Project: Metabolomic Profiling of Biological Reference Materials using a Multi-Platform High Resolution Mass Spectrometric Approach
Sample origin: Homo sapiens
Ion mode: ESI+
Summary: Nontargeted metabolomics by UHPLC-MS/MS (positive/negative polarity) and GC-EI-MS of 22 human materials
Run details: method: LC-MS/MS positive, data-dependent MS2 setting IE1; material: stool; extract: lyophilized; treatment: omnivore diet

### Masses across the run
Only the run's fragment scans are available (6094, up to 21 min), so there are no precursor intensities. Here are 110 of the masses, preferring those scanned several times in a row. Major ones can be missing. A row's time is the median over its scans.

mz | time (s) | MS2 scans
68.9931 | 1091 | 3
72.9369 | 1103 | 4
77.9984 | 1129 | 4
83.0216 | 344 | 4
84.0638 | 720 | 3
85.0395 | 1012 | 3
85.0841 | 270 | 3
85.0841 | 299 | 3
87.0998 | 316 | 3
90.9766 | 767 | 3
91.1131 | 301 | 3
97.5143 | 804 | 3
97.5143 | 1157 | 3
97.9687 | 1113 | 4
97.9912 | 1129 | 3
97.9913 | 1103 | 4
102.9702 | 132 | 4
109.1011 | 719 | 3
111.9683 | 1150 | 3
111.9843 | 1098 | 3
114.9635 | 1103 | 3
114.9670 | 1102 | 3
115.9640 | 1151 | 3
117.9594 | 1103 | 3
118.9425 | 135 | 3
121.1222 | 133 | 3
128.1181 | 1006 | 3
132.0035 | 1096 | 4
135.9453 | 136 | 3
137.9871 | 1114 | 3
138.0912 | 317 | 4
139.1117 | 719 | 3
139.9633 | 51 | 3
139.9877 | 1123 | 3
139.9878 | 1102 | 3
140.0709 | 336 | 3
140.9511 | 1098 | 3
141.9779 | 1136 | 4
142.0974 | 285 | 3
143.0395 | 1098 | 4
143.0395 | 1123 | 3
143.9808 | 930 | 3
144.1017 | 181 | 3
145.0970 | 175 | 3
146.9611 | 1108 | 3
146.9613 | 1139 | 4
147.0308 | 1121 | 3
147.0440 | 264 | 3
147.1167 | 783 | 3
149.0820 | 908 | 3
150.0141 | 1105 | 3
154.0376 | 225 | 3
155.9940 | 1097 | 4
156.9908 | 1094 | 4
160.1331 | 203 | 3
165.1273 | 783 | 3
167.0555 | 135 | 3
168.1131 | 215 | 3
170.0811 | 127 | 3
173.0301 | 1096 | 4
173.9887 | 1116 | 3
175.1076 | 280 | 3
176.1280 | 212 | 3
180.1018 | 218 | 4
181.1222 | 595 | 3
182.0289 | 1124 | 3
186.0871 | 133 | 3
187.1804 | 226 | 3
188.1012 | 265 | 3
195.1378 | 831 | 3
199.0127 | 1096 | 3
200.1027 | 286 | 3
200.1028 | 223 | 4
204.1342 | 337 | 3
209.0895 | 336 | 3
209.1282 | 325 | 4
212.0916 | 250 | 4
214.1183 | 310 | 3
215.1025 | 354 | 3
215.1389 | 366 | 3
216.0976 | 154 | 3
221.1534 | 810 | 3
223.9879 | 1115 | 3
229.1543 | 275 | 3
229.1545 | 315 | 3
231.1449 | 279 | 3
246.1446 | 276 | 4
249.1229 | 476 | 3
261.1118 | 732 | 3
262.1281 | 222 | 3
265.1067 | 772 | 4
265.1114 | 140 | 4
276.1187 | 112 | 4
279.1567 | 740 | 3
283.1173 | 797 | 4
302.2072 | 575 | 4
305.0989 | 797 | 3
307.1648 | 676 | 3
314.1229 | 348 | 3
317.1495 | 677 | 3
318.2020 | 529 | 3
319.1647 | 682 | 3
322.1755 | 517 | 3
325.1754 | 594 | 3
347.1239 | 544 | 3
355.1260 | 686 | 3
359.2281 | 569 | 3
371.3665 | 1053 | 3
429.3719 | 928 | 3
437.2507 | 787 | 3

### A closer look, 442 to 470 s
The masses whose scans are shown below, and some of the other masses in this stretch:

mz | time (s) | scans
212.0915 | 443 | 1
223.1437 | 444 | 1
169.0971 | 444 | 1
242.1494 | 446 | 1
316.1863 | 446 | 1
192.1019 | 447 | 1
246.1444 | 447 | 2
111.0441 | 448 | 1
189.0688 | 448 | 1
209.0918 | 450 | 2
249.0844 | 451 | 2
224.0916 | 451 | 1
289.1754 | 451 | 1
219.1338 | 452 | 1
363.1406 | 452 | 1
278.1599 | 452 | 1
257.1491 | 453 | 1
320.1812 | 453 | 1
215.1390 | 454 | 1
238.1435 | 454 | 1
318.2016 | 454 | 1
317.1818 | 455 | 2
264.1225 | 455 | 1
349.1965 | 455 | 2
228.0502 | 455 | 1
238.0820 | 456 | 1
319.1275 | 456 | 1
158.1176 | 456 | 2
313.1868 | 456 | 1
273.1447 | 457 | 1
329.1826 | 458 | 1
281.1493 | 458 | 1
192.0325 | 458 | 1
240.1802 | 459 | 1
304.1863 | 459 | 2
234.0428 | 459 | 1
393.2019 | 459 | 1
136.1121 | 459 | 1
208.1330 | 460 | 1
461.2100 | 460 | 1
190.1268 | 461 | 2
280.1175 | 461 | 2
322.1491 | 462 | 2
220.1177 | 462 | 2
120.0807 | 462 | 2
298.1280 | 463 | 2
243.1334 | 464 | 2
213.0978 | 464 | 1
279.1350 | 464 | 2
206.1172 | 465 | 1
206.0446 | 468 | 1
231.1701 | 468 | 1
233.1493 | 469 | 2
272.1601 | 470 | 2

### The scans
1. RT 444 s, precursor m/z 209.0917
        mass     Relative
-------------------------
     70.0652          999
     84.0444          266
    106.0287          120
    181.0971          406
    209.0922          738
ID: Composition C10H13N2O3+; not identified further. Class: Carboxylic acids and derivatives.
Chance of each structure:
21% 1,7-diazatricyclo[7.3.0.03,7]dodecane-2,6,8-trione, O=C1C2CCC(=O)N2C(=O)C2CCCN12 as [M+H]+
10% Cyclo(Pro-Glu), O=C(O)CCC1NC(=O)C2CCCN2C1=O as [M+H-H2O]+
6% PyroGlu-Pro, O=C1CCC(C(=O)N2CCCC2C(=O)O)N1 as [M+H-H2O]+
63% none of these
Peaks:
209.0922 C10H13N2O3+ (precursor)
181.0971 C9H13N2O2+ loss of CO
106.0287 C6H4NO+
84.0444 C4H6NO+
70.0652 C4H8N+

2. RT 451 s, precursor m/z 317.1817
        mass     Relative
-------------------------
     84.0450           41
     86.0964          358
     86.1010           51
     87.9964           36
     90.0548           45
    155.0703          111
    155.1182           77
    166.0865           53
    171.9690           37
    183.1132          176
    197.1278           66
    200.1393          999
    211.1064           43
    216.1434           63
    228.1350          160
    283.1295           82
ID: Ion C13H25N4O5+, likely [M+H]+ of C13H24N4O5; structure open.
Peaks:
228.1350 C10H18N3O3+ loss of C3H7NO2
200.1393 C9H18N3O2+
197.1278 C10H17N2O2+
183.1132 C9H15N2O2+
166.0865 C9H12NO2+
155.1182 C8H15N2O+
155.0703 C8H11O3+
90.0548 C3H8NO2+
86.0964 C5H12N+
84.0450 C4H6NO+

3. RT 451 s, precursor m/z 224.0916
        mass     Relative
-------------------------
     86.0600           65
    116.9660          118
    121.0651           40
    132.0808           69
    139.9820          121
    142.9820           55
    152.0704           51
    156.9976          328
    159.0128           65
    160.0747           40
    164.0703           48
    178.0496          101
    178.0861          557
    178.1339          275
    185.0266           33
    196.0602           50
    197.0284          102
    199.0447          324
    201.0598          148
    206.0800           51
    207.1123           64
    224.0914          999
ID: Ion C11H14NO4+, likely [M+H]+ of C11H13NO4; structure open.

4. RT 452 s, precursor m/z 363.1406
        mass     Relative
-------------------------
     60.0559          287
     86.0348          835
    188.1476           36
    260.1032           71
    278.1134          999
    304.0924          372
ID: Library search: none. Formula: undetermined.

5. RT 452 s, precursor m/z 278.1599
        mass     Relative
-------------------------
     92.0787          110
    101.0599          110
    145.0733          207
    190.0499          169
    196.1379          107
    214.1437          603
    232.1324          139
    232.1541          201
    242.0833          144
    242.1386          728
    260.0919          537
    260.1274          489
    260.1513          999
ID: Composition C12H24NO6+; not identified further. This scan alone may not settle the call.

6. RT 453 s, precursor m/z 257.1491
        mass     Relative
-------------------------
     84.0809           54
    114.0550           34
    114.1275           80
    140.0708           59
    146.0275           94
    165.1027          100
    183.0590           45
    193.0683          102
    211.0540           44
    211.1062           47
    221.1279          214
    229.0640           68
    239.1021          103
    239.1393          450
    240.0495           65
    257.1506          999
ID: Ion formula probably C12H21N2O4+.
Peaks:
257.1506 C12H21N2O4+ (precursor)
239.1393 C12H19N2O3+ loss of H2O
221.1279 C12H17N2O2+ loss of 2 H2O
165.1027 C9H13N2O+ loss of C3H8O3
140.0708 C7H10NO2+
114.1275 C7H16N+
114.0550 C5H8NO2+
84.0809 C5H10N+

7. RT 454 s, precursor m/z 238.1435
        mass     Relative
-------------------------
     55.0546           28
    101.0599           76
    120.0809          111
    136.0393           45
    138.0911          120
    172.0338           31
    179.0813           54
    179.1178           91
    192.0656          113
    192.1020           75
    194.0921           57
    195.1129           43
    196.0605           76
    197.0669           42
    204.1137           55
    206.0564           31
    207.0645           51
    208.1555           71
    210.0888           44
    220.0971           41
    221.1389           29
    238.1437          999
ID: Ion formula probably C13H20NO3+.

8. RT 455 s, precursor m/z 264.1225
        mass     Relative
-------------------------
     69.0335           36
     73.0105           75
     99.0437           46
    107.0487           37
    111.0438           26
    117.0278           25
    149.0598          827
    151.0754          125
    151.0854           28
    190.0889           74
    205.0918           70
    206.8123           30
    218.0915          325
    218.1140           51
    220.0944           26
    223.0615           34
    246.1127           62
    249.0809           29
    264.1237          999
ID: Ion formula probably C14H18NO4+. Another ion of the same compound would help confirm this.
Peaks:
264.1237 C14H18NO4+ (precursor)
246.1127 C14H16NO3+ loss of H2O
151.0754 C9H11O2+
149.0598 C9H9O2+
107.0487 C7H7O+
99.0437 C5H7O2+
69.0335 C4H5O+

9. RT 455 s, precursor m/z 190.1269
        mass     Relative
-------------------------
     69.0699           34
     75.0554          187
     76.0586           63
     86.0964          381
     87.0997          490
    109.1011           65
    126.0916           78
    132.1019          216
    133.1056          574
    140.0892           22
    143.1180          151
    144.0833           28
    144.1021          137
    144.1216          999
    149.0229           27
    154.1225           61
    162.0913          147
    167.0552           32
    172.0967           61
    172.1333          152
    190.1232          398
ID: Composition C8H17N2O3+; not identified further. What was isolated is the M+1 isotope of that ion.

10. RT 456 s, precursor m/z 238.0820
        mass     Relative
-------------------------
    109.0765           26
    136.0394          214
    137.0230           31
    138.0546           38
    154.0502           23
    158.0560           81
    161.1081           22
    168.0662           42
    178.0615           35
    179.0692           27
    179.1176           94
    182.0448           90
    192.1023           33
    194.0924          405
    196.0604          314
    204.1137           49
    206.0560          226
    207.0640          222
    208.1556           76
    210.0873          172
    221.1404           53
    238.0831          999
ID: Ion formula probably C10H12N3O4+. Another ion of the same compound would help confirm this.
Peaks:
238.0831 C10H12N3O4+ (precursor)
210.0873 C9H12N3O3+ loss of CO
207.0640 C9H9N3O3+•
206.0560 C9H8N3O3+ loss of CH4O
196.0604 C9H10NO4+ loss of CH2N2
194.0924 C9H12N3O2+ loss of CO2
182.0448 C8H8NO4+ loss of C2H4N2
178.0615 C8H8N3O2+ loss of C2H4O2
168.0662 C8H10NO3+ loss of C2H2N2O
158.0560 C5H8N3O3+ loss of C5H4O
154.0502 C7H8NO3+ loss of C3H4N2O
138.0546 C7H8NO2+
137.0230 C7H5O3+
136.0394 C7H6NO2+
109.0765 C6H9N2+

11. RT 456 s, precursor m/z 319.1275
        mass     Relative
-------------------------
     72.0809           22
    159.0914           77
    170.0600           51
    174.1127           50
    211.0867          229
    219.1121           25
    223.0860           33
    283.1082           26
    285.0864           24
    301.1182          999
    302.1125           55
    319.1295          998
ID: Ion C16H19N2O5+, likely [M+H]+ of C16H18N2O5; structure open.
Chance of each structure for C16H18N2O5 [M+H]+:
11% 1-(9H-pyrido[3,4-b]indol-1-yl)pentane-1,2,3,4,5-pentol, OCC(O)C(O)C(O)C(O)c1nccc2c1[nH]c1ccccc12 (in silico)
6% OCc1cc2c([nH]c3ccccc32)c(C(O)C(O)C(O)CO)n1
4% 1-(1H-perimidin-2-yl)pentane-1,2,3,4,5-pentol, OCC(O)C(O)C(O)C(O)C1=Nc2cccc3cccc(c23)N1
79% none of these
Peaks:
319.1295 C16H19N2O5+ (precursor)
301.1182 C16H17N2O4+ loss of H2O
211.0867 C13H11N2O+
170.0600 C11H8NO+
159.0914 C10H11N2+

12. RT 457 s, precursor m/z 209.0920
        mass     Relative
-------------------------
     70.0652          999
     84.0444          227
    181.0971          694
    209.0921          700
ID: Composition C10H13N2O3+; not identified further. Class: Carboxylic acids and derivatives.
Chance of each structure:
21% 1,7-diazatricyclo[7.3.0.03,7]dodecane-2,6,8-trione, O=C1C2CCC(=O)N2C(=O)C2CCCN12 as [M+H]+
10% Cyclo(Pro-Glu), O=C(O)CCC1NC(=O)C2CCCN2C1=O as [M+H-H2O]+
6% PyroGlu-Pro, O=C1CCC(C(=O)N2CCCC2C(=O)O)N1 as [M+H-H2O]+
63% none of these
Peaks:
209.0921 C10H13N2O3+ (precursor)
181.0971 C9H13N2O2+ loss of CO
84.0444 C4H6NO+
70.0652 C4H8N+

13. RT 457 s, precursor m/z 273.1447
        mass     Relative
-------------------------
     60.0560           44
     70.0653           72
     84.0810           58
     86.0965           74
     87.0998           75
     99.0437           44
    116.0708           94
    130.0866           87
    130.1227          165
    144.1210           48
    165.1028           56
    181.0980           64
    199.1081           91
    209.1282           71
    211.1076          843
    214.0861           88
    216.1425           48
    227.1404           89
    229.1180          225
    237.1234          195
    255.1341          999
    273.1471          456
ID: Ion formula probably C12H21N2O5+.
Peaks:
273.1471 C12H21N2O5+ (precursor)
255.1341 C12H19N2O4+ loss of H2O
237.1234 C12H17N2O3+ loss of 2 H2O
229.1180 C10H17N2O4+ loss of C2H4O
211.1076 C10H15N2O3+ loss of C2H6O2
209.1282 C11H17N2O2+ loss of CH2O2 + H2O
199.1081 C9H15N2O3+ loss of C3H6O2
181.0980 C9H13N2O2+ loss of C3H8O3
165.1028 C9H13N2O+
130.1227 C7H16NO+
130.0866 C6H12NO2+
116.0708 C5H10NO2+
99.0437 C5H7O2+
86.0965 C5H12N+
84.0810 C5H10N+
70.0653 C4H8N+

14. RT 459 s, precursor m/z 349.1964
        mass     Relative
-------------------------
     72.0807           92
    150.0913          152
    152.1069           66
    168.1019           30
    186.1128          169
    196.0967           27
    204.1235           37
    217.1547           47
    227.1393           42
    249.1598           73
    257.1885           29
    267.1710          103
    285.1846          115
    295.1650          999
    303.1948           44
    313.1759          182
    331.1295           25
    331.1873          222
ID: Ion formula probably C15H29N2O7+.
Peaks:
331.1873 C15H27N2O6+ loss of H2O
313.1759 C15H25N2O5+ loss of 2 H2O
295.1650 C15H23N2O4+ loss of 3 H2O
267.1710 C14H23N2O3+
249.1598 C14H21N2O2+
227.1393 C11H19N2O3+
217.1547 C10H21N2O3+
186.1128 C9H16NO3+
152.1069 C9H14NO+
150.0913 C9H12NO+
72.0807 C4H10N+

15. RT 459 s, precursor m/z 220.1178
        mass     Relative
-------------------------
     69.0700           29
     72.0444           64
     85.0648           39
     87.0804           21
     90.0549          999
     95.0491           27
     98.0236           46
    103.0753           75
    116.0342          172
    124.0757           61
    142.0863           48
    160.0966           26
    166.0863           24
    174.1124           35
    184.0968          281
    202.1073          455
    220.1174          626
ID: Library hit: pantothenic acid; C9H17NO5; [M+H]+; CC(C)(CO)C(O)C(=O)NCCC(=O)O. Regioisomers cannot be ruled out by MS2.
Peaks:
220.1174 C9H18NO5+ (precursor)
202.1073 C9H16NO4+ loss of H2O
184.0968 C9H14NO3+ loss of 2 H2O
174.1124 C8H16NO3+ loss of CH2O2
166.0863 C9H12NO2+ loss of 3 H2O
160.0966 C7H14NO3+ loss of C2H4O2
142.0863 C7H12NO2+ loss of C2H6O3
124.0757 C7H10NO+
116.0342 C4H6NO3+
103.0753 C5H11O2+
98.0236 C4H4NO2+
95.0491 C6H7O+
90.0549 C3H8NO2+
87.0804 C5H11O+
85.0648 C5H9O+
72.0444 C3H6NO+
69.0700 C5H9+

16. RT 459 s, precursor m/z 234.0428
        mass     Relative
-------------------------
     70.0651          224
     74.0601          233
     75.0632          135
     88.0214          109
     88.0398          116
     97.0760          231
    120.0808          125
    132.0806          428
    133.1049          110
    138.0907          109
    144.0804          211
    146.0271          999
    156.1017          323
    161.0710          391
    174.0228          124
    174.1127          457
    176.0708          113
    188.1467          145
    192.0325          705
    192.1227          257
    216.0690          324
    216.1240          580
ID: Ion C8H12NO5S+, likely [M+H]+ of C8H11NO5S; structure open.

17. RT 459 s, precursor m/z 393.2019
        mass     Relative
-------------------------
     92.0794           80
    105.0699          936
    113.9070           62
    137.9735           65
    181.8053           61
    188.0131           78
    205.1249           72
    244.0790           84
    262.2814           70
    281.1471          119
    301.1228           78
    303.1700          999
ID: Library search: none. Formula candidates: C20H29N2O6+ 0.17. Low-mass fragments fit 105.0699 C8H9+.

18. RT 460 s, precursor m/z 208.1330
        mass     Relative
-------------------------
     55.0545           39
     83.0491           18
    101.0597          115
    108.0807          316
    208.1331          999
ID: Ion C12H18NO2+, likely [M]+ of C12H18NO2; structure open.
Peaks:
208.1331 C12H18NO2+ (precursor)
108.0807 C7H10N+
101.0597 C5H9O2+
83.0491 C5H7O+
55.0545 C4H7+

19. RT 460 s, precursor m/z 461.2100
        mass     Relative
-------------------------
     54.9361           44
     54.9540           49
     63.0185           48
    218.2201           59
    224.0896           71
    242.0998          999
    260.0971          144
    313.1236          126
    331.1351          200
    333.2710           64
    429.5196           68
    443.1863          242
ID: Comes out with scan 15, and the two masses fit one molecule, C9H17NO5, as [M+H]+ there and [2M+Na]+ here. [2M+Na]+ of C9H17NO5; a weak lead is pantothenic acid, CC(C)(CO)C(O)C(=O)NCCC(=O)O or something close to it. Another ion of the same compound would help confirm this.
Peaks:
313.1236 C10H21N2O9+
260.0971 C7H18NO9+
242.0998 C9H17NNaO5+
224.0896 C9H15NNaO4+

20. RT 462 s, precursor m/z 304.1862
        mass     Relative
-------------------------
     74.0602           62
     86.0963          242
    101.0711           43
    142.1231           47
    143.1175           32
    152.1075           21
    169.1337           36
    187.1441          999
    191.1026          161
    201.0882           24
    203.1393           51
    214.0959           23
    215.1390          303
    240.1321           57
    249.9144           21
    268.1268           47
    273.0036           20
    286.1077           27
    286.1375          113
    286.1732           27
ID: Ion C13H26N3O5+, likely [M+H]+ of C13H25N3O5; structure open.
Peaks:
215.1390 C10H19N2O3+ loss of C3H7NO2
203.1393 C9H19N2O3+
191.1026 C7H15N2O4+
187.1441 C9H19N2O2+
142.1231 C8H16NO+
101.0711 C4H9N2O+
86.0963 C5H12N+
74.0602 C3H8NO+

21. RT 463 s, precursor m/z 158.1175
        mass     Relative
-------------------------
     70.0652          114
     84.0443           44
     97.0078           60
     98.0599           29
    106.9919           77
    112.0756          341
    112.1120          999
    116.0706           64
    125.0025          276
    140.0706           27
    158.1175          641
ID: Ion C8H16NO2+, likely [M+H]+ of C8H15NO2; structure open. Class: Carboxylic acids and derivatives.
Peaks:
158.1175 C8H16NO2+ (precursor)
116.0706 C5H10NO2+ loss of C3H6
112.1120 C7H14N+ loss of CH2O2
112.0756 C6H10NO+ loss of C2H6O
84.0443 C4H6NO+ loss of C4H10O
70.0652 C4H8N+ loss of C4H8O2

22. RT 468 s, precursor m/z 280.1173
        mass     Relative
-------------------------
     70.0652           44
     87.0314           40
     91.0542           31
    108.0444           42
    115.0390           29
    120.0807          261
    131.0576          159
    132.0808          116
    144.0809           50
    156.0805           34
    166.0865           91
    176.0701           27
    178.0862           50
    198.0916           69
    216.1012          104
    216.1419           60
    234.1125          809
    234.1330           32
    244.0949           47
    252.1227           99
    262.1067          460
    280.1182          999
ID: Composition C14H18NO5+; not identified further. Class: Carboxylic acids and derivatives.
Peaks:
280.1182 C14H18NO5+ (precursor)
262.1067 C14H16NO4+ loss of H2O
252.1227 C13H18NO4+ loss of CO
234.1125 C13H16NO3+ loss of CH2O2
216.1012 C13H14NO2+ loss of CH2O2 + H2O
198.0916 C13H12NO+
178.0862 C10H12NO2+
166.0865 C9H12NO2+
156.0805 C11H10N+
144.0809 C10H10N+
132.0808 C9H10N+
120.0807 C8H10N+
108.0444 C6H6NO+
70.0652 C4H8N+

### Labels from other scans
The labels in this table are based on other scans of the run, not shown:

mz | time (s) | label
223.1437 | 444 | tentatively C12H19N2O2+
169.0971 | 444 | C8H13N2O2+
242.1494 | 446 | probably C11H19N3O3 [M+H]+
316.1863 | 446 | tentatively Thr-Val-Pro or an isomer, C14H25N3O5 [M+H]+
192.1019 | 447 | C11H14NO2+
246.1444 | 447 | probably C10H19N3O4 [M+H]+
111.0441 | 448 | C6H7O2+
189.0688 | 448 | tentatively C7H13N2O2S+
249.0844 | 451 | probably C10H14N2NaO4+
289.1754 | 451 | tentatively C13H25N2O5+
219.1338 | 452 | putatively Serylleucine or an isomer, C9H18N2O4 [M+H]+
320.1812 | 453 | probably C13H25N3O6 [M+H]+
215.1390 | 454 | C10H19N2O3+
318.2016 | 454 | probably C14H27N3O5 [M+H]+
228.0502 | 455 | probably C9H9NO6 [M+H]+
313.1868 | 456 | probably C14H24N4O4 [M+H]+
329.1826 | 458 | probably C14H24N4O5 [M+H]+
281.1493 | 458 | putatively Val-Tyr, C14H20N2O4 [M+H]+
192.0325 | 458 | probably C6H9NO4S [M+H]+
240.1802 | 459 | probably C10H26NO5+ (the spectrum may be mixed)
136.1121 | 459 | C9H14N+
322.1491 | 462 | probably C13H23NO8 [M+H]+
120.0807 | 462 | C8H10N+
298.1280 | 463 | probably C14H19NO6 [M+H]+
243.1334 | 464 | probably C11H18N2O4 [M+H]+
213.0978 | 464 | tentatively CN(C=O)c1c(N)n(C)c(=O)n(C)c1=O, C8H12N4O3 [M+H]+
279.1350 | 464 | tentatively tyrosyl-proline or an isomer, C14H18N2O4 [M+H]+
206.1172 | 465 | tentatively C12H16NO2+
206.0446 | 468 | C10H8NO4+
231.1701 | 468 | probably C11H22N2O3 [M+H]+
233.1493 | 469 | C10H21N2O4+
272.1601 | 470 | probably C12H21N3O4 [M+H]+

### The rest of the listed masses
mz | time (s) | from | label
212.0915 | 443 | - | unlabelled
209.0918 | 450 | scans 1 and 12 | C10H13N2O3+
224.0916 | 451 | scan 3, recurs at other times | probably C11H13NO4 [M+H]+ (perhaps background, or a peak's tail)
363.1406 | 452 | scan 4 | unlabelled
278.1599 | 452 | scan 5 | probably C12H24NO6+
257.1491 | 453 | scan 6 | tentatively C12H21N2O4+
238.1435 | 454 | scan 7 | tentatively C13H20NO3+
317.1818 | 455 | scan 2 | probably C13H24N4O5 [M+H]+
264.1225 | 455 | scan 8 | tentatively C14H18NO4+
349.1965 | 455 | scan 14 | tentatively C15H29N2O7+
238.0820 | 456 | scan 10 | tentatively C10H12N3O4+
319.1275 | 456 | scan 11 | probably C16H18N2O5 [M+H]+
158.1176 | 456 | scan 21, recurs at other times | probably C8H15NO2 [M+H]+ (perhaps background, or a peak's tail)
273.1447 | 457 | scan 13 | tentatively C12H21N2O5+
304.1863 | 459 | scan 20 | probably C13H25N3O5 [M+H]+
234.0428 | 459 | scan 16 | probably C8H11NO5S [M+H]+
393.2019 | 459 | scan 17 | unlabelled
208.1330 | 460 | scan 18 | probably C12H18NO2 [M]+
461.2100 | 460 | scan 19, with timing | probably [2M+Na]+ of the molecule that gives 220.1177 (putatively pantothenic acid)
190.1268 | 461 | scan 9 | perhaps an isotope peak of C8H17N2O3+
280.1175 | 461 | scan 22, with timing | probably [M+H-H2O]+ of the molecule that gives 298.1280 (C14H19NO6)
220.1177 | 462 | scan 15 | putatively pantothenic acid, C9H17NO5 [M+H]+

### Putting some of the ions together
- At 462 s, 2 masses probably come from one molecule, putatively pantothenic acid (C9H17NO5): 220.1177 [M+H]+ and 461.2100 [2M+Na]+.
- At 463 s, 2 masses probably come from one molecule, C14H19NO6: 298.1280 [M+H]+ and 280.1175 [M+H-H2O]+.